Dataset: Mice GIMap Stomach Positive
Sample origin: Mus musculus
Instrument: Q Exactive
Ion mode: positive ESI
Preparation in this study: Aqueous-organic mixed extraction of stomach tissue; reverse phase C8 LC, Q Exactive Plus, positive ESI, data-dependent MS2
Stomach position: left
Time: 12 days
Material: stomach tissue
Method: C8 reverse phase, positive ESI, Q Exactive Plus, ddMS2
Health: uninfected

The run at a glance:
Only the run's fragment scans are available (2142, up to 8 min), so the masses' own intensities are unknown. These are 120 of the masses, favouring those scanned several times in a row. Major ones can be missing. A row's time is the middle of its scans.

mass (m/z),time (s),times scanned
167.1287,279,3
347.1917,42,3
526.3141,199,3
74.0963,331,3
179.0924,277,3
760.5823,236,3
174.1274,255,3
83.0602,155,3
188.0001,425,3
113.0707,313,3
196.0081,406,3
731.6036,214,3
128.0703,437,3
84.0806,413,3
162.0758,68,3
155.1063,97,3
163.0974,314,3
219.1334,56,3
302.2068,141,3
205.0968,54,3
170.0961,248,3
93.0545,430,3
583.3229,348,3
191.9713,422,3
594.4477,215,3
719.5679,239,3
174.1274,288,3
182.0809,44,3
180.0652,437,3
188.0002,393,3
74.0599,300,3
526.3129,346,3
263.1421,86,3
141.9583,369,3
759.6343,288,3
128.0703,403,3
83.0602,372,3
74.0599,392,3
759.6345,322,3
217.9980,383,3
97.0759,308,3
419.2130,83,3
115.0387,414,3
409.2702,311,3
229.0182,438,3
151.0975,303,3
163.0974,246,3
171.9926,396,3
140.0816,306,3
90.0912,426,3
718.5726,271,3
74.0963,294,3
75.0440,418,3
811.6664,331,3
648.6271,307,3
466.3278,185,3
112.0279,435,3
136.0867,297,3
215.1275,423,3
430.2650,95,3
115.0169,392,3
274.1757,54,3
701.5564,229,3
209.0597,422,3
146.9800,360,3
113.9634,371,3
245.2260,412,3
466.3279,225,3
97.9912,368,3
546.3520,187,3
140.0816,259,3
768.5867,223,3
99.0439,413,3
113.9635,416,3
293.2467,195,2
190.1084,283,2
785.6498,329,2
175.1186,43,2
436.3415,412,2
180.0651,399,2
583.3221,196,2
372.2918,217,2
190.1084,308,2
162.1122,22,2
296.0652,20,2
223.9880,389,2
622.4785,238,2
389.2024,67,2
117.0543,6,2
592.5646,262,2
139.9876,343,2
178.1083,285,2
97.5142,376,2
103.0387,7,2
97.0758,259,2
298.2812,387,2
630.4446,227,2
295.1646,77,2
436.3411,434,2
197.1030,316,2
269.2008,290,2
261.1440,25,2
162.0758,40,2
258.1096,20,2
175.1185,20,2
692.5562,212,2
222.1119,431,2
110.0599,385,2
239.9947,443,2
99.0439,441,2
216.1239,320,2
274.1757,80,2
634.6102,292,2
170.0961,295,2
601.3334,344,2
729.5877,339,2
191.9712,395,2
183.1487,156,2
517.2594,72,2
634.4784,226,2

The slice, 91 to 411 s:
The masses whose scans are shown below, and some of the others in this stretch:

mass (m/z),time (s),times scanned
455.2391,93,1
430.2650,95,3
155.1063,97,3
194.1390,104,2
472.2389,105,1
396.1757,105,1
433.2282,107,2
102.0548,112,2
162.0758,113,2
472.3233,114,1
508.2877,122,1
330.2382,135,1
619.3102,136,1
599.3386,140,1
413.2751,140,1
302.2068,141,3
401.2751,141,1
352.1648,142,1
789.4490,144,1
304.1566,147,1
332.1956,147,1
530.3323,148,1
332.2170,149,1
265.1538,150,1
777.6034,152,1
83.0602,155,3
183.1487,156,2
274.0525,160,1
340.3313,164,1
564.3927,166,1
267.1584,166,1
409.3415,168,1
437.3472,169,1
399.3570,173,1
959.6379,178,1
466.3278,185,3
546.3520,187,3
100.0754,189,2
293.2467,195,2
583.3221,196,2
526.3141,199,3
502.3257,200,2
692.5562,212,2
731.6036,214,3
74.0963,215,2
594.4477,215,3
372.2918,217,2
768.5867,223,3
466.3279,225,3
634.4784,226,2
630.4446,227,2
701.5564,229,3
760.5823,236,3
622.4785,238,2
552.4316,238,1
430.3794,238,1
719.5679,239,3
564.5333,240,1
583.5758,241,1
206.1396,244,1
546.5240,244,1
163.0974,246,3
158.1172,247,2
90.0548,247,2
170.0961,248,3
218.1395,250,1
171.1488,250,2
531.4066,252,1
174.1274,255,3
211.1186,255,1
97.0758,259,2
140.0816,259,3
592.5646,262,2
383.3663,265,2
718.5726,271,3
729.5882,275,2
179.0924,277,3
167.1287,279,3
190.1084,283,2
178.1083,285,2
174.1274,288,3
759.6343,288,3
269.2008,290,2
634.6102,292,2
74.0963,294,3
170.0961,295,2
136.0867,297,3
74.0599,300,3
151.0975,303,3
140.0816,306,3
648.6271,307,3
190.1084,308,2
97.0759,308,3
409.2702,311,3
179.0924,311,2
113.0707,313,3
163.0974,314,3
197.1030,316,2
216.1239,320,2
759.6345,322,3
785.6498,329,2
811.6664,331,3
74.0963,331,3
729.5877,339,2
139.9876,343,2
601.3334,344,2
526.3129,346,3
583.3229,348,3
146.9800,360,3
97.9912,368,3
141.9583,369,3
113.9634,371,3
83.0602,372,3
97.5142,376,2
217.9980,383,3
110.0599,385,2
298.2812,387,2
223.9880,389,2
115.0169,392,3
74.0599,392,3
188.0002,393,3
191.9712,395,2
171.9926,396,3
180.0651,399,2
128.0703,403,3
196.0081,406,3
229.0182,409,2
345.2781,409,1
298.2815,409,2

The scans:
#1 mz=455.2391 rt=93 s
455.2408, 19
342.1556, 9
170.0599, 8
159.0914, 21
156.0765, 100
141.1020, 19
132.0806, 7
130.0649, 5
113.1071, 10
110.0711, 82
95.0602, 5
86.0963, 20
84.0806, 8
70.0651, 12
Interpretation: C23H31N6O4+; most likely C23H30N6O4 as [M+H]+. No structure assigned.
Candidates for C23H30N6O4 [M+H]+, with the chance of each:
- CCC(C)C(N)C(=O)NC(Cc1c[nH]c2ccccc12)C(=O)NC(Cc1cnc[nH]1)C(=O)O: 0.49
- CC(C)CC(N)C(=O)NC(Cc1c[nH]c2ccccc12)C(=O)NC(Cc1cnc[nH]1)C(=O)O: 0.10
- not listed: 0.41
Fragment ions:
- 455.2408 = C23H31N6O4+ precursor
- 342.1556 = C17H20N5O3+ (loss of C6H11NO)
- 170.0599 = C11H8NO+
- 159.0914 = C10H11N2+
- 156.0765 = C6H10N3O2+
- 141.1020 = C7H13N2O+
- 132.0806 = C9H10N+
- 130.0649 = C9H8N+
- 113.1071 = C6H13N2+
- 110.0711 = C5H8N3+
- 95.0602 = C5H7N2+
- 86.0963 = C5H12N+
- 84.0806 = C5H10N+
- 70.0651 = C4H8N+

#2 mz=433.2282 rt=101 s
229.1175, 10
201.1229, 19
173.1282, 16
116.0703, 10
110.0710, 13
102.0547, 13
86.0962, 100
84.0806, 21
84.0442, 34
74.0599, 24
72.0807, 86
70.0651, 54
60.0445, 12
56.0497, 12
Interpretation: C18H33N4O8+; most likely C18H32N4O8 as [M+H]+. No structure assigned.
Fragment ions:
- 229.1175 = C10H17N2O4+
- 201.1229 = C9H17N2O3+
- 173.1282 = C8H17N2O2+
- 116.0703 = C5H10NO2+
- 110.0710 = C5H8N3+
- 102.0547 = C4H8NO2+
- 86.0962 = C5H12N+
- 84.0806 = C5H10N+
- 84.0442 = C4H6NO+
- 74.0599 = C3H8NO+
- 72.0807 = C4H10N+
- 70.0651 = C4H8N+
- 60.0445 = C2H6NO+
- 56.0497 = C3H6N+

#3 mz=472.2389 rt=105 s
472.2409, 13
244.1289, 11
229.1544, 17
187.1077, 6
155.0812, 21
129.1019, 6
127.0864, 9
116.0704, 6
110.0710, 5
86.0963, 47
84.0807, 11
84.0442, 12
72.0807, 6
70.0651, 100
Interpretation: C20H34N5O8+; most likely C20H33N5O8 as [M+H]+. No structure assigned.
Fragment ions:
- 472.2409 = C20H34N5O8+ precursor
- 244.1289 = C10H18N3O4+
- 229.1544 = C11H21N2O3+
- 187.1077 = C8H15N2O3+
- 155.0812 = C7H11N2O2+
- 129.1019 = C6H13N2O+
- 127.0864 = C6H11N2O+
- 116.0704 = C5H10NO2+
- 110.0710 = C5H8N3+
- 86.0963 = C5H12N+
- 84.0807 = C5H10N+
- 84.0442 = C4H6NO+
- 72.0807 = C4H10N+
- 70.0651 = C4H8N+

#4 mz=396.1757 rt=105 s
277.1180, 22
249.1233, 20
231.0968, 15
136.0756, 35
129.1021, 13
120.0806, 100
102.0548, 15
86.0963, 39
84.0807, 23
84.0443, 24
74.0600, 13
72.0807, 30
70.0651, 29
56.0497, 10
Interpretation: C18H26N3O7+; most likely C18H25N3O7 as [M+H]+. No structure assigned.
Fragment ions:
- 277.1180 = C14H17N2O4+ (loss of C4H9NO3)
- 249.1233 = C13H17N2O3+ (loss of C5H9NO4)
- 231.0968 = C9H15N2O5+ (loss of C9H11NO2)
- 136.0756 = C8H10NO+
- 129.1021 = C6H13N2O+
- 120.0806 = C8H10N+
- 102.0548 = C4H8NO2+
- 86.0963 = C5H12N+
- 84.0807 = C5H10N+
- 84.0443 = C4H6NO+
- 74.0600 = C3H8NO+
- 72.0807 = C4H10N+
- 70.0651 = C4H8N+
- 56.0497 = C3H6N+

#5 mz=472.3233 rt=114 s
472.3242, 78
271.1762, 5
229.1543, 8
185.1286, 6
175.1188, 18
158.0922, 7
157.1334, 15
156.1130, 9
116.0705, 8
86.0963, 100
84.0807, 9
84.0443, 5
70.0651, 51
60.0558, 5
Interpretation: C21H42N7O5+; most likely C21H41N7O5 as [M+H]+. No structure assigned. Class: Polypeptides.
Fragment ions:
- 472.3242 = C21H42N7O5+ precursor
- 271.1762 = C12H23N4O3+
- 229.1543 = C11H21N2O3+
- 185.1286 = C9H17N2O2+
- 175.1188 = C6H15N4O2+
- 158.0922 = C6H12N3O2+
- 157.1334 = C8H17N2O+
- 156.1130 = C7H14N3O+
- 116.0705 = C5H10NO2+
- 86.0963 = C5H12N+
- 84.0807 = C5H10N+
- 84.0443 = C4H6NO+
- 70.0651 = C4H8N+

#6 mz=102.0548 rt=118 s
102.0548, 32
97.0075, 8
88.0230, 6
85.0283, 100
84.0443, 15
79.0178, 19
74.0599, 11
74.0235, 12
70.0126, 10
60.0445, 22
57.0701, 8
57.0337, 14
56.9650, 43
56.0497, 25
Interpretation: Composition C4H8NO2+; not identified further. Possibly formed in the source.
Fragment ions:
- 102.0548 = C4H8NO2+ precursor
- 85.0283 = C4H5O2+ (loss of NH3)
- 84.0443 = C4H6NO+ (loss of H2O)
- 74.0599 = C3H8NO+ (loss of CO)
- 74.0235 = C2H4NO2+ (loss of C2H4)
- 60.0445 = C2H6NO+ (loss of C2H2O)
- 57.0337 = C3H5O+ (loss of CH3NO)
- 56.0497 = C3H6N+ (loss of CH2O2)

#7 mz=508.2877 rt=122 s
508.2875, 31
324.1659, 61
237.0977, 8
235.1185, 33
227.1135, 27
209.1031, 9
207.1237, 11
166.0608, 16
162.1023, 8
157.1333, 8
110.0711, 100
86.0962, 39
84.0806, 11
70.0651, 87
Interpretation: C23H38N7O6+; most likely C23H37N7O6 as [M+H]+. No structure assigned.
Candidates for C23H37N7O6 [M+H]+, with the chance of each:
- CC(C)CC(NC(=O)C(C)N)C(=O)N1CCCC1C(=O)NC(Cc1c[nH]cn1)C(=O)NC(C)C(=O)O: 0.28
- CCC(C)C(NC(=O)C(C)N)C(=O)N1CCCC1C(=O)NC(Cc1cnc[nH]1)C(=O)NC(C)C(=O)O (in silico): 0.08
- not listed: 0.64
Fragment ions:
- 508.2875 = C23H38N7O6+ precursor
- 324.1659 = C14H22N5O4+ (loss of C9H16N2O2)
- 237.0977 = C10H13N4O3+
- 235.1185 = C11H15N4O2+
- 227.1135 = C9H15N4O3+
- 209.1031 = C9H13N4O2+
- 207.1237 = C10H15N4O+
- 166.0608 = C7H8N3O2+
- 162.1023 = C9H12N3+
- 157.1333 = C8H17N2O+
- 110.0711 = C5H8N3+
- 86.0962 = C5H12N+
- 84.0806 = C5H10N+
- 70.0651 = C4H8N+

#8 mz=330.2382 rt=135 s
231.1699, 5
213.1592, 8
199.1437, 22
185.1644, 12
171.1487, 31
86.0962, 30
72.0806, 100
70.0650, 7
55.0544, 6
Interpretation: C16H32N3O4+; most likely C16H31N3O4 as [M+H]+. No structure assigned.
Candidates for C16H31N3O4 [M+H]+, with the chance of each:
- Val-Val-Leu, CC(C)CC(NC(=O)C(NC(=O)C(N)C(C)C)C(C)C)C(=O)O: 0.29
- Val-Val-Ile, CCC(C)C(NC(=O)C(NC(=O)C(N)C(C)C)C(C)C)C(=O)O: 0.18
- not listed: 0.53
Fragment ions:
- 231.1699 = C11H23N2O3+ (loss of C5H9NO)
- 213.1592 = C11H21N2O2+ (loss of C5H11NO2)
- 199.1437 = C10H19N2O2+ (loss of C6H13NO2)
- 185.1644 = C10H21N2O+ (loss of C6H11NO3)
- 171.1487 = C9H19N2O+ (loss of C7H13NO3)
- 86.0962 = C5H12N+
- 72.0806 = C4H10N+
- 70.0650 = C4H8N+
- 55.0544 = C4H7+

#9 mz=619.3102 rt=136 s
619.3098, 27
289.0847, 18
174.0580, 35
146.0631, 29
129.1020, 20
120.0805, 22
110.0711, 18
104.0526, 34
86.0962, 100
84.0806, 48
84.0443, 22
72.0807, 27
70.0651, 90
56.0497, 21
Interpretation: C26H47N6O9S+; most likely C26H46N6O9S as [M+H]+. No structure assigned.
Candidates for C26H46N6O9S [M+H]+, with the chance of each:
- CCC(C)C(NC(=O)C(C)NC(=O)C(CC(=O)O)NC(=O)C(CCSC)NC(C)=O)C(=O)NC(CCCCN)C(=O)O (in silico): 0.15
- not listed: 0.85
Fragment ions:
- 619.3098 = C26H47N6O9S+ precursor
- 174.0580 = C7H12NO2S+
- 146.0631 = C6H12NOS+
- 129.1020 = C6H13N2O+
- 120.0805 = C8H10N+
- 110.0711 = C5H8N3+
- 104.0526 = C4H10NS+
- 86.0962 = C5H12N+
- 84.0806 = C5H10N+
- 84.0443 = C4H6NO+
- 72.0807 = C4H10N+
- 70.0651 = C4H8N+
- 56.0497 = C3H6N+

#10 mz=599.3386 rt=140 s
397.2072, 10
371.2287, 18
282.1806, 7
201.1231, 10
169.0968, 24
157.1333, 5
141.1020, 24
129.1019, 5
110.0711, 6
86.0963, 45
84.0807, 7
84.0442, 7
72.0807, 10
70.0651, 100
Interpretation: C27H47N6O9+; most likely C27H46N6O9 as [M+H]+. No structure assigned.
Fragment ions:
- 397.2072 = C18H29N4O6+
- 371.2287 = C17H31N4O5+
- 282.1806 = C14H24N3O3+
- 201.1231 = C9H17N2O3+
- 169.0968 = C8H13N2O2+
- 157.1333 = C8H17N2O+
- 141.1020 = C7H13N2O+
- 129.1019 = C6H13N2O+
- 110.0711 = C5H8N3+
- 86.0963 = C5H12N+
- 84.0807 = C5H10N+
- 84.0442 = C4H6NO+
- 72.0807 = C4H10N+
- 70.0651 = C4H8N+

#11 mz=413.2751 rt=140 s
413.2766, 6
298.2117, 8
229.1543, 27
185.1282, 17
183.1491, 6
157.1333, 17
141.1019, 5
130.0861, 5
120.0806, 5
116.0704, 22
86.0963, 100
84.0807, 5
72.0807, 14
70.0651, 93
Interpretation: C20H37N4O5+; most likely C20H36N4O5 as [M+H]+. No structure assigned. Class: Polypeptides.
Fragment ions:
- 413.2766 = C20H37N4O5+ precursor
- 298.2117 = C15H28N3O3+ (loss of C5H9NO2)
- 229.1543 = C11H21N2O3+ (loss of C9H16N2O2)
- 185.1282 = C9H17N2O2+
- 183.1491 = C10H19N2O+
- 157.1333 = C8H17N2O+
- 141.1019 = C7H13N2O+
- 130.0861 = C6H12NO2+
- 120.0806 = C8H10N+
- 116.0704 = C5H10NO2+
- 86.0963 = C5H12N+
- 84.0807 = C5H10N+
- 72.0807 = C4H10N+
- 70.0651 = C4H8N+

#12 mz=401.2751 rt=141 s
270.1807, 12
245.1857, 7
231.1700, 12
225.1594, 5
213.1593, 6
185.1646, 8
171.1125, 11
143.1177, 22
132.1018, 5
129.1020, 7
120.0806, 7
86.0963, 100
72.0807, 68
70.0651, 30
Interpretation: C19H37N4O5+; most likely C19H36N4O5 as [M+H]+. No structure assigned.
Fragment ions:
- 270.1807 = C13H24N3O3+ (loss of C6H13NO2)
- 245.1857 = C12H25N2O3+ (loss of C7H12N2O2)
- 231.1700 = C11H23N2O3+ (loss of C8H14N2O2)
- 225.1594 = C12H21N2O2+ (loss of C7H16N2O3)
- 213.1593 = C11H21N2O2+ (loss of C8H16N2O3)
- 185.1646 = C10H21N2O+
- 171.1125 = C8H15N2O2+
- 143.1177 = C7H15N2O+
- 132.1018 = C6H14NO2+
- 129.1020 = C6H13N2O+
- 120.0806 = C8H10N+
- 86.0963 = C5H12N+
- 72.0807 = C4H10N+
- 70.0651 = C4H8N+

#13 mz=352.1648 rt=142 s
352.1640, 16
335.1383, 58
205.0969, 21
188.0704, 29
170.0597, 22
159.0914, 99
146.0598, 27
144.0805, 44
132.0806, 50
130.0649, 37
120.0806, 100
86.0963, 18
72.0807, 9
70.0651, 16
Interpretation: [M+H]+ of C20H21N3O3. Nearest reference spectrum Trp-Phe, NC(Cc1c[nH]c2ccccc12)C(=O)NC(Cc1ccccc1)C(=O)O; the fit is partial, so an isomer is as likely.
Fragment ions:
- 352.1640 = C20H22N3O3+ precursor
- 335.1383 = C20H19N2O3+ (loss of NH3)
- 188.0704 = C11H10NO2+ (loss of C9H12N2O)
- 170.0597 = C11H8NO+ (loss of C9H14N2O2)
- 159.0914 = C10H11N2+ (loss of C10H11NO3)
- 146.0598 = C9H8NO+
- 144.0805 = C10H10N+
- 132.0806 = C9H10N+
- 130.0649 = C9H8N+
- 120.0806 = C8H10N+

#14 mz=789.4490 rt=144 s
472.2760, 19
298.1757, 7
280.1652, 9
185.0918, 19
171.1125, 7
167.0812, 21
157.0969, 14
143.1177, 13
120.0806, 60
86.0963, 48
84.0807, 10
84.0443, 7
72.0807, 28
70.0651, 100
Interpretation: C38H61N8O10+; most likely C38H60N8O10 as [M+H]+. No structure assigned.
Fragment ions:
- 472.2760 = C21H38N5O7+
- 298.1757 = C14H24N3O4+
- 280.1652 = C14H22N3O3+
- 185.0918 = C8H13N2O3+
- 171.1125 = C8H15N2O2+
- 167.0812 = C8H11N2O2+
- 157.0969 = C7H13N2O2+
- 143.1177 = C7H15N2O+
- 120.0806 = C8H10N+
- 86.0963 = C5H12N+
- 84.0807 = C5H10N+
- 84.0443 = C4H6NO+
- 72.0807 = C4H10N+
- 70.0651 = C4H8N+

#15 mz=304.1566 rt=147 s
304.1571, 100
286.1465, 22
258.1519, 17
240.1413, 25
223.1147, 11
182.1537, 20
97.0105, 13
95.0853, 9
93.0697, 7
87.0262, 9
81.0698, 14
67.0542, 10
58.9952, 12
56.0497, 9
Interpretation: C14H26NO4S+; most likely C14H25NO4S as [M+H]+. No structure assigned.
Candidates for C14H25NO4S [M+H]+, with the chance of each:
- O=C(O)CCCCCCCCCC1NC(C(=O)O)CS1 (in silico): 0.15
- not listed: 0.85
Fragment ions:
- 304.1571 = C14H26NO4S+ precursor
- 286.1465 = C14H24NO3S+ (loss of H2O)
- 258.1519 = C13H24NO2S+ (loss of CH2O2)
- 240.1413 = C13H22NOS+ (loss of CH2O2 + H2O)
- 223.1147 = C13H19OS+
- 182.1537 = C11H20NO+ (loss of C3H6O3S)
- 97.0105 = C5H5S+
- 95.0853 = C7H11+
- 93.0697 = C7H9+
- 87.0262 = C4H7S+
- 81.0698 = C6H9+
- 67.0542 = C5H7+
- 58.9952 = C2H3S+
- 56.0497 = C3H6N+

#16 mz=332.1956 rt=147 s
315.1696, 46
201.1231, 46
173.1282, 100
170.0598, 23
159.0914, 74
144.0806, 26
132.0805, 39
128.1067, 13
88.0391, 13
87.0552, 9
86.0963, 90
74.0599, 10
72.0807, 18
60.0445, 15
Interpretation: Best ion formula, uncertain: C18H26N3O3+. Class: Carboxylic acids and derivatives.
Candidates for C18H25N3O3 [M+H]+, with the chance of each:
- COC(=O)C(CC(C)C)NC(=O)C(N)Cc1c[nH]c2ccccc12: 0.09
- CCC(C)C(NC(=O)C(N)Cc1c[nH]c2ccccc12)C(=O)OC (in silico): 0.04
- not listed: 0.87
Fragment ions:
- 315.1696 = C18H23N2O3+ (loss of NH3)
- 201.1231 = C9H17N2O3+ (loss of C9H9N)
- 173.1282 = C8H17N2O2+ (loss of C10H9NO)
- 170.0598 = C11H8NO+ (loss of C7H18N2O2)
- 159.0914 = C10H11N2+ (loss of C8H15NO3)
- 144.0806 = C10H10N+ (loss of C8H16N2O3)
- 132.0805 = C9H10N+
- 128.1067 = C7H14NO+
- 88.0391 = C3H6NO2+
- 87.0552 = C3H7N2O+
- 86.0963 = C5H12N+
- 74.0599 = C3H8NO+
- 72.0807 = C4H10N+
- 60.0445 = C2H6NO+

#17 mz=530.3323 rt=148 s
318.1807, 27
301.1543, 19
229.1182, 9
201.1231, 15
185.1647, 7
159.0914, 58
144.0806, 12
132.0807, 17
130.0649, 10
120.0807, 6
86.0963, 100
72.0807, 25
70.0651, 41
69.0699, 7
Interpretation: C28H44N5O5+; most likely C28H43N5O5 as [M+H]+. No structure assigned. Class: Polypeptides.
Fragment ions:
- 318.1807 = C17H24N3O3+
- 301.1543 = C17H21N2O3+
- 229.1182 = C10H17N2O4+
- 201.1231 = C9H17N2O3+
- 185.1647 = C10H21N2O+
- 159.0914 = C10H11N2+
- 144.0806 = C10H10N+
- 132.0807 = C9H10N+
- 130.0649 = C9H8N+
- 120.0807 = C8H10N+
- 86.0963 = C5H12N+
- 72.0807 = C4H10N+
- 70.0651 = C4H8N+
- 69.0699 = C5H9+

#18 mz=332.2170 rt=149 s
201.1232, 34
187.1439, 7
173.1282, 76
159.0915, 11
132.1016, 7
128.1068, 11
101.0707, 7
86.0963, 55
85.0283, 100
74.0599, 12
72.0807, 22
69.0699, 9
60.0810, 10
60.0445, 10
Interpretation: C15H30N3O5+; most likely C15H29N3O5 as [M+H]+. No structure assigned.
Candidates for C15H29N3O5 [M+H]+, with the chance of each:
- Thr-Val-Ile, CCC(C)C(NC(=O)C(NC(=O)C(N)C(C)O)C(C)C)C(=O)O: 0.08
- Ser-Ile-Ile, CCC(C)C(NC(=O)C(NC(=O)C(N)CO)C(C)CC)C(=O)O: 0.07
- Thr-Val-Leu, CC(C)CC(NC(=O)C(NC(=O)C(N)C(C)O)C(C)C)C(=O)O: 0.03
- not listed: 0.82
Fragment ions:
- 201.1232 = C9H17N2O3+ (loss of C6H13NO2)
- 187.1439 = C9H19N2O2+ (loss of C6H11NO3)
- 173.1282 = C8H17N2O2+ (loss of C7H13NO3)
- 159.0915 = C10H11N2+
- 132.1016 = C6H14NO2+
- 128.1068 = C7H14NO+
- 101.0707 = C4H9N2O+
- 86.0963 = C5H12N+
- 85.0283 = C4H5O2+
- 74.0599 = C3H8NO+
- 72.0807 = C4H10N+
- 69.0699 = C5H9+
- 60.0810 = C3H10N+
- 60.0445 = C2H6NO+

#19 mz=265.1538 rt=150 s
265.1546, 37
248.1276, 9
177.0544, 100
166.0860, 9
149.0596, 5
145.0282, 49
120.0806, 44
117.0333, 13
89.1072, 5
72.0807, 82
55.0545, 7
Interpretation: C14H20N2O3, [M+H]+: Feruloylputrescine or an isomer (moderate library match). COc1cc(C=CC(=O)NCCCCN)ccc1O.
Fragment ions:
- 265.1546 = C14H21N2O3+ precursor
- 248.1276 = C14H18NO3+ (loss of NH3)
- 177.0544 = C10H9O3+ (loss of C4H12N2)
- 149.0596 = C9H9O2+ (loss of C5H12N2O)
- 145.0282 = C9H5O2+
- 117.0333 = C8H5O+ (loss of C6H16N2O2)
- 89.1072 = C4H13N2+ (loss of C10H8O3)
- 72.0807 = C4H10N+ (loss of C10H11NO3)

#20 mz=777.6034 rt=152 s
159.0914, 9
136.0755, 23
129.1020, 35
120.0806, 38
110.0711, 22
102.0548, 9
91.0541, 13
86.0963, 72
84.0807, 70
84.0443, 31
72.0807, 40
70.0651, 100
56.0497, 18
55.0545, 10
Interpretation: Small ions: 159.0914 C10H11N2+, 136.0755 C8H10NO+, 129.1020 C6H13N2O+, 120.0806 C8H10N+, 110.0711 C5H8N3+, 102.0548 C4H8NO2+, 91.0541 C7H7+, 86.0963 C5H12N+, 84.0807 C5H10N+, 84.0443 C4H6NO+, 72.0807 C4H10N+, 70.0651 C4H8N+, 56.0497 C3H6N+, 55.0545 C4H7+. Possible markers: 136.0755 (tyrosine immonium), 120.0806 (phenylalanine immonium), 110.0711 (histidine immonium).

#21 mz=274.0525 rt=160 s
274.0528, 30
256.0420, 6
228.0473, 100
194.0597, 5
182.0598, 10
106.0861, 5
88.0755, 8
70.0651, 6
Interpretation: Composition C14H12NO3S+; not identified further.
Fragment ions:
- 274.0528 = C14H12NO3S+ precursor
- 256.0420 = C14H10NO2S+ (loss of H2O)
- 228.0473 = C13H10NOS+ (loss of CH2O2)
- 194.0597 = C13H8NO+ (loss of CH4O2S)
- 182.0598 = C12H8NO+ (loss of C2H4O2S)

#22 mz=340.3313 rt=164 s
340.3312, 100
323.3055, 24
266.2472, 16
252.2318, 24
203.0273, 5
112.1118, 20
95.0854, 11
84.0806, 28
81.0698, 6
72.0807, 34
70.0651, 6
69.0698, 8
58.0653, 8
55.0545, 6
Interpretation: C20H42N3O+; most likely C20H41N3O as [M+H]+. No structure assigned.
Fragment ions:
- 340.3312 = C20H42N3O+ precursor
- 323.3055 = C20H39N2O+ (loss of NH3)
- 266.2472 = C17H32NO+ (loss of C3H10N2)
- 252.2318 = C16H30NO+ (loss of C4H12N2)
- 112.1118 = C7H14N+
- 95.0854 = C7H11+
- 84.0806 = C5H10N+
- 81.0698 = C6H9+
- 72.0807 = C4H10N+
- 70.0651 = C4H8N+
- 69.0698 = C5H9+
- 58.0653 = C3H8N+
- 55.0545 = C4H7+

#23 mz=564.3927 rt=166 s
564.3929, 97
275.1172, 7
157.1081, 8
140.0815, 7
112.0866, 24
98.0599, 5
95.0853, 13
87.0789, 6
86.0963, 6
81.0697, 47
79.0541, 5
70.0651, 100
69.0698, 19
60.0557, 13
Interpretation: C30H54N5O3S+; most likely C30H53N5O3S as [M+H]+. No structure assigned.
Candidates for C30H53N5O3S [M+H]+, with the chance of each:
- COC(=O)C(CSCC=C(C)CCC=C(C)CCC=C(C)CCC=C(C)C)NC(=O)C(N)CCCN=C(N)N (in silico): 0.18
- not listed: 0.82
Fragment ions:
- 564.3929 = C30H54N5O3S+ precursor
- 157.1081 = C6H13N4O+
- 140.0815 = C6H10N3O+
- 112.0866 = C5H10N3+
- 98.0599 = C5H8NO+
- 95.0853 = C7H11+
- 86.0963 = C5H12N+
- 81.0697 = C6H9+
- 79.0541 = C6H7+
- 70.0651 = C4H8N+
- 69.0698 = C5H9+

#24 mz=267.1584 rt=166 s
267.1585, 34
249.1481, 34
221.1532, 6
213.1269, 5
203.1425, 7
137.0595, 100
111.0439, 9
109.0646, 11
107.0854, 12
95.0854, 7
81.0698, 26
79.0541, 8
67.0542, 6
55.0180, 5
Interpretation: Composition C15H23O4+; not identified further.
Fragment ions:
- 267.1585 = C15H23O4+ precursor
- 249.1481 = C15H21O3+ (loss of H2O)
- 221.1532 = C14H21O2+ (loss of CH2O2)
- 213.1269 = C15H17O+ (loss of 3 H2O)
- 203.1425 = C14H19O+ (loss of CH2O2 + H2O)
- 137.0595 = C8H9O2+ (loss of C7H14O2)
- 111.0439 = C6H7O2+ (loss of C9H16O2)
- 109.0646 = C7H9O+ (loss of C8H14O3)
- 107.0854 = C8H11+ (loss of C7H12O4)
- 95.0854 = C7H11+ (loss of C8H12O4)
- 81.0698 = C6H9+ (loss of C9H14O4)
- 79.0541 = C6H7+ (loss of C9H16O4)
- 67.0542 = C5H7+
- 55.0180 = C3H3O+

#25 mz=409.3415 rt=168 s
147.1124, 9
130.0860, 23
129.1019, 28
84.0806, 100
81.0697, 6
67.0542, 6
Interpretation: C24H45N2O3+; most likely C24H44N2O3 as [M+H]+. No structure assigned.
Fragment ions:
- 147.1124 = C6H15N2O2+
- 130.0860 = C6H12NO2+
- 129.1019 = C6H13N2O+
- 84.0806 = C5H10N+
- 81.0697 = C6H9+
- 67.0542 = C5H7+

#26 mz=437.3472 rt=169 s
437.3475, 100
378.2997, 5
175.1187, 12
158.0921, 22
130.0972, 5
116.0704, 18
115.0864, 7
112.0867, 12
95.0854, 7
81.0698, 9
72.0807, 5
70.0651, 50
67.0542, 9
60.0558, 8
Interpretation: C24H45N4O3+; most likely C24H44N4O3 as [M+H]+. No structure assigned.
Fragment ions:
- 437.3475 = C24H45N4O3+ precursor
- 378.2997 = C23H40NO3+ (loss of CH5N3)
- 175.1187 = C6H15N4O2+
- 158.0921 = C6H12N3O2+
- 130.0972 = C5H12N3O+
- 116.0704 = C5H10NO2+
- 115.0864 = C5H11N2O+
- 112.0867 = C5H10N3+
- 95.0854 = C7H11+
- 81.0698 = C6H9+
- 72.0807 = C4H10N+
- 70.0651 = C4H8N+
- 67.0542 = C5H7+

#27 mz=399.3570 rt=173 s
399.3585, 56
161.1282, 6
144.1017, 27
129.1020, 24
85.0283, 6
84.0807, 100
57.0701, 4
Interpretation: Tentatively methyl (2S)-6-amino-2-(hexadecanoylamino)hexanoate, CCCCCCCCCCCCCCCC(=O)NC(CCCCN)C(=O)OC or a related isomer (C23H46N2O3, [M+H]+).
Fragment ions:
- 399.3585 = C23H47N2O3+ precursor
- 161.1282 = C7H17N2O2+
- 144.1017 = C7H14NO2+
- 129.1020 = C6H13N2O+
- 85.0283 = C4H5O2+
- 84.0807 = C5H10N+
- 57.0701 = C4H9+

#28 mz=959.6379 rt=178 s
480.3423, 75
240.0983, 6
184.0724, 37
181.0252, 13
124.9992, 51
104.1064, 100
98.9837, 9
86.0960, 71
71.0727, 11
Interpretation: Small ions: 104.1064 C5H14NO+, 86.0960 C5H12N+. Possible markers: 104.1064 (choline).

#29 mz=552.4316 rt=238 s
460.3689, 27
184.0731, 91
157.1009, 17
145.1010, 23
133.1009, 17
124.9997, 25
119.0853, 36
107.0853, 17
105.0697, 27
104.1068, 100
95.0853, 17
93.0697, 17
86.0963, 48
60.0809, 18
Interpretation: Small ions: 157.1009 C12H13+, 145.1010 C11H13+, 133.1009 C10H13+, 119.0853 C9H11+, 107.0853 C8H11+, 105.0697 C8H9+, 104.1068 C5H14NO+, 95.0853 C7H11+, 93.0697 C7H9+, 86.0963 C5H12N+, 60.0809 C3H10N+. Possible markers: 104.1068 (choline).

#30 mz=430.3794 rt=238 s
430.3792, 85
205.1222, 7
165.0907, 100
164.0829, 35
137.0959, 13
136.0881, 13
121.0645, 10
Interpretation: Small ions: 137.0959 C9H13O+, 121.0645 C8H9O+. Candidate ion formulas, none certain: C25H53NO2P+ 0.09. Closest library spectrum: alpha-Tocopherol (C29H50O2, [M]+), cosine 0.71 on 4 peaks; too weak to name it.

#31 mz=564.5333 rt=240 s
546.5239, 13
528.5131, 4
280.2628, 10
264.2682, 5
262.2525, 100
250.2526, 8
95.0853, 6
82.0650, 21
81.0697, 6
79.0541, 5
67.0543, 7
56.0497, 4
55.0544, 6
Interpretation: A weak lead: Cer 36:2;O2, C36H69NO3, [M+H]+.
Fragment ions:
- 546.5239 = C36H68NO2+ (loss of H2O)
- 528.5131 = C36H66NO+ (loss of 2 H2O)
- 280.2628 = C18H34NO+
- 264.2682 = C18H34N+
- 262.2525 = C18H32N+
- 250.2526 = C17H32N+
- 95.0853 = C7H11+
- 82.0650 = C5H8N+
- 81.0697 = C6H9+
- 79.0541 = C6H7+
- 67.0543 = C5H7+
- 56.0497 = C3H6N+
- 55.0544 = C4H7+

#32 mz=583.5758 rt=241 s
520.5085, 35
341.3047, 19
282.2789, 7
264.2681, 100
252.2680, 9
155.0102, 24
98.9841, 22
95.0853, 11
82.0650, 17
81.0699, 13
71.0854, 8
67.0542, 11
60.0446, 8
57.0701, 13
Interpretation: A weak lead: Cer 36:1;O2, C36H71NO3, [M+NH4]+.
Fragment ions:
- 520.5085 = C34H66NO2+
- 341.3047 = C21H41O3+
- 282.2789 = C18H36NO+
- 264.2681 = C18H34N+
- 252.2680 = C17H34N+
- 95.0853 = C7H11+
- 82.0650 = C5H8N+
- 81.0699 = C6H9+
- 71.0854 = C5H11+
- 67.0542 = C5H7+
- 60.0446 = C2H6NO+
- 57.0701 = C4H9+

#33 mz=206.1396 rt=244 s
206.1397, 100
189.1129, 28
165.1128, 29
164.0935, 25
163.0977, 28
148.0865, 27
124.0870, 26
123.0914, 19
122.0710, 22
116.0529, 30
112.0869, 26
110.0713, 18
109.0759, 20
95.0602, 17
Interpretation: Composition C10H16N5+; not identified further.
Fragment ions:
- 206.1397 = C10H16N5+ precursor
- 189.1129 = C10H13N4+ (loss of NH3)
- 165.1128 = C8H13N4+ (loss of C2H3N)
- 164.0935 = C7H10N5+ (loss of C3H6)
- 163.0977 = C8H11N4+ (loss of C2H5N)
- 148.0865 = C8H10N3+ (loss of C2H6N2)
- 124.0870 = C6H10N3+ (loss of C4H6N2)
- 123.0914 = C7H11N2+ (loss of C3H5N3)
- 122.0710 = C6H8N3+ (loss of C4H8N2)
- 112.0869 = C5H10N3+ (loss of C5H6N2)
- 110.0713 = C5H8N3+ (loss of C5H8N2)
- 109.0759 = C6H9N2+ (loss of C4H7N3)
- 95.0602 = C5H7N2+ (loss of C5H9N3)

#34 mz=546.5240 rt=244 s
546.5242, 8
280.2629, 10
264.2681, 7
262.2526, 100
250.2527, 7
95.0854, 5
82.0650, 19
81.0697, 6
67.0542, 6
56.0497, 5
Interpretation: Elutes with scan 31, and the two masses fit one molecule, C36H69NO3, as [M+H]+ there and [M+H-H2O]+ here. A weak lead: Cer 36:2;O2, C36H69NO3, [M+H-H2O]+.
Fragment ions:
- 546.5242 = C36H68NO2+ precursor
- 280.2629 = C18H34NO+
- 264.2681 = C18H34N+
- 262.2526 = C18H32N+
- 250.2527 = C17H32N+
- 95.0854 = C7H11+
- 82.0650 = C5H8N+
- 81.0697 = C6H9+
- 67.0542 = C5H7+
- 56.0497 = C3H6N+

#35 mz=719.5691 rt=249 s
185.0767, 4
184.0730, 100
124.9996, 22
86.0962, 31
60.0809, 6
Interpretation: C39H80N2O7P+; most likely C39H79N2O7P as [M+H]+. No structure assigned.
Fragment ions:
- 184.0730 = C5H15NO4P+
- 124.9996 = C2H6O4P+
- 86.0962 = C5H12N+
- 60.0809 = C3H10N+

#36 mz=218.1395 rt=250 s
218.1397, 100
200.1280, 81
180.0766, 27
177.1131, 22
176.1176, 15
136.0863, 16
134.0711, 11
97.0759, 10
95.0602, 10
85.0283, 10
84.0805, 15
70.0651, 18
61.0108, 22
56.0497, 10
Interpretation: Best ion formula, uncertain: C11H16N5+.
Candidates for C11H15N5 [M+H]+, with the chance of each:
- zindotrine, Cc1cc(N2CCCCC2)nn2cnnc12: 0.35
- not listed: 0.65
Fragment ions:
- 218.1397 = C11H16N5+ precursor
- 176.1176 = C10H14N3+ (loss of CH2N2)
- 136.0863 = C7H10N3+ (loss of C4H6N2)
- 134.0711 = C7H8N3+ (loss of C4H8N2)
- 97.0759 = C5H9N2+ (loss of C6H7N3)
- 95.0602 = C5H7N2+ (loss of C6H9N3)
- 84.0805 = C5H10N+ (loss of C6H6N4)
- 70.0651 = C4H8N+ (loss of C7H8N4)
- 56.0497 = C3H6N+ (loss of C8H10N4)

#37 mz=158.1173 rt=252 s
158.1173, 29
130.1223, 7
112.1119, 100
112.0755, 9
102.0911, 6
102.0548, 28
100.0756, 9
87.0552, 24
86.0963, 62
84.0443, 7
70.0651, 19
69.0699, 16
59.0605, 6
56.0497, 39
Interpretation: C8H16NO2+; most likely C8H15NO2 as [M+H]+. No structure assigned.
Candidates for C8H15NO2 [M+H]+, with the chance of each:
- 2-(ethenylamino)-4-methylpentanoic acid, C=CNC(CC(C)C)C(=O)O: 0.13
- 2-methyl-4-(2-methylpropyl)-1,3-oxazolidin-5-one, CC(C)CC1NC(C)OC1=O: 0.04
- not listed: 0.83
Fragment ions:
- 158.1173 = C8H16NO2+ precursor
- 130.1223 = C7H16NO+ (loss of CO)
- 112.1119 = C7H14N+ (loss of CH2O2)
- 112.0755 = C6H10NO+ (loss of C2H6O)
- 102.0911 = C5H12NO+ (loss of C3H4O)
- 102.0548 = C4H8NO2+ (loss of C4H8)
- 100.0756 = C5H10NO+ (loss of C3H6O)
- 86.0963 = C5H12N+ (loss of C3H4O2)
- 84.0443 = C4H6NO+ (loss of C4H10O)
- 70.0651 = C4H8N+ (loss of C4H8O2)
- 69.0699 = C5H9+ (loss of C3H7NO2)
- 56.0497 = C3H6N+ (loss of C5H10O2)

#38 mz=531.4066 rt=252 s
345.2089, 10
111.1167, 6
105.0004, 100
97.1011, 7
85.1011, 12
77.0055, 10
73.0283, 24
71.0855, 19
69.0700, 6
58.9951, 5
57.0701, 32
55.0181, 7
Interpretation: [M+H]+ of C30H58O5S; probably CCCCCCCCCCCCOC(=O)CCSCCC(=O)OCCCCCCC(O)CCCCC or a near isomer.
Fragment ions:
- 345.2089 = C18H33O4S+ (loss of C12H26O)
- 111.1167 = C8H15+
- 105.0004 = C3H5O2S+
- 97.1011 = C7H13+
- 85.1011 = C6H13+
- 77.0055 = C2H5OS+
- 73.0283 = C3H5O2+
- 71.0855 = C5H11+
- 69.0700 = C5H9+
- 58.9951 = C2H3S+
- 57.0701 = C4H9+
- 55.0181 = C3H3O+

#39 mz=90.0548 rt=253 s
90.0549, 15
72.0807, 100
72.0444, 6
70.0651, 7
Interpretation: Composition C3H8NO2+; not identified further. Some main peaks are unassigned, so the spectrum may be mixed.

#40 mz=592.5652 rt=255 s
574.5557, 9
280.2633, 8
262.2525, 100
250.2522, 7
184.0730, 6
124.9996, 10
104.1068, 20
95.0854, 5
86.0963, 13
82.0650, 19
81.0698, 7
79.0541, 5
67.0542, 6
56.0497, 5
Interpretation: A weak lead: Cer 38:2;O2, C38H73NO3, [M+H]+.
Fragment ions:
- 574.5557 = C38H72NO2+ (loss of H2O)
- 280.2633 = C18H34NO+
- 262.2525 = C18H32N+
- 250.2522 = C17H32N+
- 104.1068 = C5H14NO+
- 95.0854 = C7H11+
- 86.0963 = C5H12N+
- 82.0650 = C5H8N+
- 81.0698 = C6H9+
- 79.0541 = C6H7+
- 67.0542 = C5H7+
- 56.0497 = C3H6N+

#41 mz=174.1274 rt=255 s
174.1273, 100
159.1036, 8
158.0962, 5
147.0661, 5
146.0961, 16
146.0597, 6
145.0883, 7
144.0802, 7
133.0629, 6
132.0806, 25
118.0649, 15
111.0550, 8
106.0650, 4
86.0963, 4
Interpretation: [M+H]+ of C12H15N; best candidate, uncertain: 2,2,4-Trimethyl-1,2-dihydroquinoline, CC1=CC(C)(C)Nc2ccccc21.
Candidates for C12H15N [M+H]+, with the chance of each:
- 2,2,4-Trimethyl-1,2-dihydroquinoline, CC1=CC(C)(C)Nc2ccccc21: 0.58
- not listed: 0.42
Fragment ions:
- 174.1273 = C12H16N+ precursor
- 159.1036 = C11H13N+•
- 158.0962 = C11H12N+ (loss of CH4)
- 146.0961 = C10H12N+ (loss of C2H4)
- 145.0883 = C10H11N+•
- 144.0802 = C10H10N+ (loss of C2H6)
- 132.0806 = C9H10N+ (loss of C3H6)
- 118.0649 = C8H8N+ (loss of C4H8)
- 106.0650 = C7H8N+ (loss of C5H8)
- 86.0963 = C5H12N+ (loss of C7H4)

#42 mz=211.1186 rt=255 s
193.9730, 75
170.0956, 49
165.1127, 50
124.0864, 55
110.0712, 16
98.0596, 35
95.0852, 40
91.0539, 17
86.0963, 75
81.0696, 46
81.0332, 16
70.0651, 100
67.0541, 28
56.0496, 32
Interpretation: Best ion formula, uncertain: C9H15N4O2+.
Fragment ions:
- 165.1127 = C8H13N4+ (loss of CH2O2)
- 124.0864 = C6H10N3+ (loss of C3H5NO2)
- 110.0712 = C5H8N3+ (loss of C4H7NO2)
- 98.0596 = C5H8NO+ (loss of C4H7N3O)
- 95.0852 = C7H11+ (loss of C2H4N4O2)
- 91.0539 = C7H7+ (loss of C2H8N4O2)
- 86.0963 = C5H12N+ (loss of C4H3N3O2)
- 81.0696 = C6H9+ (loss of C3H6N4O2)
- 81.0332 = C5H5O+ (loss of C4H10N4O)
- 70.0651 = C4H8N+ (loss of C5H7N3O2)
- 67.0541 = C5H7+ (loss of C4H8N4O2)
- 56.0496 = C3H6N+ (loss of C6H9N3O2)

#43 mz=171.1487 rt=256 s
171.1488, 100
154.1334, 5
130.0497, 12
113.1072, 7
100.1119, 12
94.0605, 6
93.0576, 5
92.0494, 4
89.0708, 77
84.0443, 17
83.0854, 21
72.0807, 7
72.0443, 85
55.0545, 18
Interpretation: Tentatively 3-Cyclohexyl-1,1-dimethylurea, CN(C)C(=O)NC1CCCCC1 or a related isomer (C9H18N2O, [M+H]+).
Candidates for C9H18N2O [M+H]+, with the chance of each:
- 3-Cyclohexyl-1,1-dimethylurea, CN(C)C(=O)NC1CCCCC1: 0.44
- not listed: 0.56
Fragment ions:
- 171.1488 = C9H19N2O+ precursor
- 113.1072 = C6H13N2+ (loss of C3H6O)
- 100.1119 = C6H14N+ (loss of C3H5NO)
- 92.0494 = C6H6N+
- 89.0708 = C3H9N2O+ (loss of C6H10)
- 84.0443 = C4H6NO+ (loss of C5H13N)
- 83.0854 = C6H11+ (loss of C3H8N2O)
- 72.0807 = C4H10N+ (loss of C5H9NO)
- 72.0443 = C3H6NO+ (loss of C6H13N)
- 55.0545 = C4H7+ (loss of C5H12N2O)

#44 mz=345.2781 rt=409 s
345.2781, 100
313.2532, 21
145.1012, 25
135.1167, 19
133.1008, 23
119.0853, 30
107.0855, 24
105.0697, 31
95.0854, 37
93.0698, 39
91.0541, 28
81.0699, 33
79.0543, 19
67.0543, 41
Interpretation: Formula only (level 4): ion C23H37O2+; adduct uncertain.
Fragment ions:
- 345.2781 = C23H37O2+ precursor
- 145.1012 = C11H13+
- 135.1167 = C10H15+
- 133.1008 = C10H13+
- 119.0853 = C9H11+
- 107.0855 = C8H11+
- 105.0697 = C8H9+
- 95.0854 = C7H11+
- 93.0698 = C7H9+
- 91.0541 = C7H7+
- 81.0699 = C6H9+
- 79.0543 = C6H7+
- 67.0543 = C5H7+

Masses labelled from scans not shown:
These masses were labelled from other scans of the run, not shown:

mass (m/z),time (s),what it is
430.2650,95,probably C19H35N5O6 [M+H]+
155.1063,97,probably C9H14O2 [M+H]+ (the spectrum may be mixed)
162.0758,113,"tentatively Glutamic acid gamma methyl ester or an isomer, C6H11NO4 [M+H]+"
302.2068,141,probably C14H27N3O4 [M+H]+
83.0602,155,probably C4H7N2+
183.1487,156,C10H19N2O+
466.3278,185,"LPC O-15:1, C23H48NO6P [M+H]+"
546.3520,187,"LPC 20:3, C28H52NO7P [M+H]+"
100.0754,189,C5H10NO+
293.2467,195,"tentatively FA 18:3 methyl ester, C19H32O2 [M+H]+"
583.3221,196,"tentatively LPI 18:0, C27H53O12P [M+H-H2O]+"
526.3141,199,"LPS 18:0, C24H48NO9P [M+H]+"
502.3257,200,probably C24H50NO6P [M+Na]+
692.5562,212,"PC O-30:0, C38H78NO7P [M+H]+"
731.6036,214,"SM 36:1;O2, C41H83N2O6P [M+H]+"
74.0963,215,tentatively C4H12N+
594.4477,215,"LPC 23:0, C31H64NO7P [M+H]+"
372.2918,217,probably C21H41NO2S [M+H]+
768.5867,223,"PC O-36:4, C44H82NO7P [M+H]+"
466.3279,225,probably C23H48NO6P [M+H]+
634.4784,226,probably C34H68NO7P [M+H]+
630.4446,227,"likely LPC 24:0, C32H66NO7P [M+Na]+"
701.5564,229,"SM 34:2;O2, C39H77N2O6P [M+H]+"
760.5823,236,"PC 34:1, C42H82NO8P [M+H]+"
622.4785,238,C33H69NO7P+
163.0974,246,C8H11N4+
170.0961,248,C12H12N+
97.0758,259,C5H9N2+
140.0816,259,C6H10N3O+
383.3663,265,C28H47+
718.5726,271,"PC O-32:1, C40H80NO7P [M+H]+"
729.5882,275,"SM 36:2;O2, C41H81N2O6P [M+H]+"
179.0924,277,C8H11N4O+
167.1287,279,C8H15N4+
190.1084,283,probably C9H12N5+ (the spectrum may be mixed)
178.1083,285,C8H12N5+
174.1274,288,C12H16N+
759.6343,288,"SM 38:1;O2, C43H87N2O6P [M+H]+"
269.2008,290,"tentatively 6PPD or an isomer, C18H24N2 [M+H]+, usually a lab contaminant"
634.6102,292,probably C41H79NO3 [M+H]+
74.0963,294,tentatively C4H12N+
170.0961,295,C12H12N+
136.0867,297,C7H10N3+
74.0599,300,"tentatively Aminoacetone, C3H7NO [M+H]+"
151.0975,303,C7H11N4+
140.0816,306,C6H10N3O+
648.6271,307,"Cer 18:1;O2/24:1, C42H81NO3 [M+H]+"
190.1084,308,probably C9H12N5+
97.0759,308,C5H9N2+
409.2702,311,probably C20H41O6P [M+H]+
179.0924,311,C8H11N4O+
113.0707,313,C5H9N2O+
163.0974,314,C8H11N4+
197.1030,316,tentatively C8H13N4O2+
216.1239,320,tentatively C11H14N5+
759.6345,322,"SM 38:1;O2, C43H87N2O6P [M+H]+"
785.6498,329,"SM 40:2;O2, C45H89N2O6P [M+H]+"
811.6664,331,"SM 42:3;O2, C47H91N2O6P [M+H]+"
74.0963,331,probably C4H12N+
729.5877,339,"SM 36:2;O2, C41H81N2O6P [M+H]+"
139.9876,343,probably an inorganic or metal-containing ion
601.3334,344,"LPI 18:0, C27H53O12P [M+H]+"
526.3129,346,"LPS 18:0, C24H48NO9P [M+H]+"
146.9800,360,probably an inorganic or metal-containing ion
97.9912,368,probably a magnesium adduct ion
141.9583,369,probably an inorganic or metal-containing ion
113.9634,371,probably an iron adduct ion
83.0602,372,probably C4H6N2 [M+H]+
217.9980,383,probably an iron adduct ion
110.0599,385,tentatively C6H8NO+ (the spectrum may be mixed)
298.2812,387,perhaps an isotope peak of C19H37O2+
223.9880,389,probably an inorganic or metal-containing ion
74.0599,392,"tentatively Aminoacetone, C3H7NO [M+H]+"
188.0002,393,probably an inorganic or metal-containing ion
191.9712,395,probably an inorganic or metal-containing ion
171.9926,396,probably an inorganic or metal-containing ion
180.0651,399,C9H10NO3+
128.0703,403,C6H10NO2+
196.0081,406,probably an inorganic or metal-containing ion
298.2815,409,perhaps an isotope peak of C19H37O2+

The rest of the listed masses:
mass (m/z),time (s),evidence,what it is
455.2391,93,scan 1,probably C23H30N6O4 [M+H]+
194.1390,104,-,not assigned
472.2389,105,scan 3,probably C20H33N5O8 [M+H]+
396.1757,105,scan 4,probably C18H25N3O7 [M+H]+
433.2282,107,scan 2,probably C18H32N4O8 [M+H]+
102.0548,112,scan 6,C4H8NO2+
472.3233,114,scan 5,probably C21H41N7O5 [M+H]+
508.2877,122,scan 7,probably C23H37N7O6 [M+H]+
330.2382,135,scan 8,probably C16H31N3O4 [M+H]+
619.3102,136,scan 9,probably C26H46N6O9S [M+H]+
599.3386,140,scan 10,probably C27H46N6O9 [M+H]+
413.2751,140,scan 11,probably C20H36N4O5 [M+H]+
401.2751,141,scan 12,probably C19H36N4O5 [M+H]+
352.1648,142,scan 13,"tentatively Trp-Phe or an isomer, C20H21N3O3 [M+H]+"
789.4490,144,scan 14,probably C38H60N8O10 [M+H]+
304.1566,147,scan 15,probably C14H25NO4S [M+H]+
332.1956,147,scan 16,tentatively C18H26N3O3+
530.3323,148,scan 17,probably C28H43N5O5 [M+H]+
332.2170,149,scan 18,probably C15H29N3O5 [M+H]+
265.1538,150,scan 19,"tentatively Feruloylputrescine or an isomer, C14H20N2O3 [M+H]+"
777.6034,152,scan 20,not assigned
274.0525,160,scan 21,C14H12NO3S+
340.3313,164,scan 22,probably C20H41N3O [M+H]+
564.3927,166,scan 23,probably C30H53N5O3S [M+H]+
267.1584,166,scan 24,C15H23O4+
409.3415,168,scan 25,probably C24H44N2O3 [M+H]+
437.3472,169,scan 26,probably C24H44N4O3 [M+H]+
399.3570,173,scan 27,"tentatively methyl (2S)-6-amino-2-(hexadecanoylamino)hexanoate or an isomer, C23H46N2O3 [M+H]+"
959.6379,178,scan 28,not assigned
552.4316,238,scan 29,not assigned
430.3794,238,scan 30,not assigned
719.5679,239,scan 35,probably C39H79N2O7P [M+H]+
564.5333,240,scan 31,"tentatively Cer 36:2;O2, C36H69NO3 [M+H]+"
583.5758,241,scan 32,"tentatively Cer 36:1;O2, C36H71NO3 [M+NH4]+"
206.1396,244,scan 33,C10H16N5+
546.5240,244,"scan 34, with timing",probably [M+H-H2O]+ of the molecule that gives 564.5333 (tentatively Cer 36:2;O2)
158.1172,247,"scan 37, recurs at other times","probably C8H15NO2 [M+H]+ (perhaps background, or a peak's tail)"
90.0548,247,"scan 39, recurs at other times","probably C3H8NO2+ (the spectrum may be mixed) (perhaps background, or a peak's tail)"
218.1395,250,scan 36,tentatively C11H16N5+
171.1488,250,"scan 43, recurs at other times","tentatively 3-Cyclohexyl-1,1-dimethylurea or an isomer, C9H18N2O [M+H]+ (perhaps background, or a peak's tail)"
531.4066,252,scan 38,"likely CCCCCCCCCCCCOC(=O)CCSCCC(=O)OCCCCCCC(O)CCCCC or an isomer, C30H58O5S [M+H]+, usually a lab contaminant"
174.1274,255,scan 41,"tentatively 2,2,4-Trimethyl-1,2-dihydroquinoline, C12H15N [M+H]+, usually a lab contaminant"
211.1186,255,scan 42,tentatively C9H15N4O2+
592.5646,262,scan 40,"tentatively Cer 38:2;O2, C38H73NO3 [M+H]+"
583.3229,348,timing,probably [M+H-H2O]+ of the molecule that gives 601.3334 (LPI 18:0)
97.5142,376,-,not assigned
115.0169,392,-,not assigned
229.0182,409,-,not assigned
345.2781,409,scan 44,C23H37O2+

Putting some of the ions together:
- At 240 s, 2 masses probably come from one molecule, tentatively Cer 36:2;O2 (C36H69NO3): 564.5333 [M+H]+ and 546.5240 [M+H-H2O]+.
- At 344 s, 2 masses probably come from one molecule, LPI 18:0 (C27H53O12P): 601.3334 [M+H]+ and 583.3229 [M+H-H2O]+.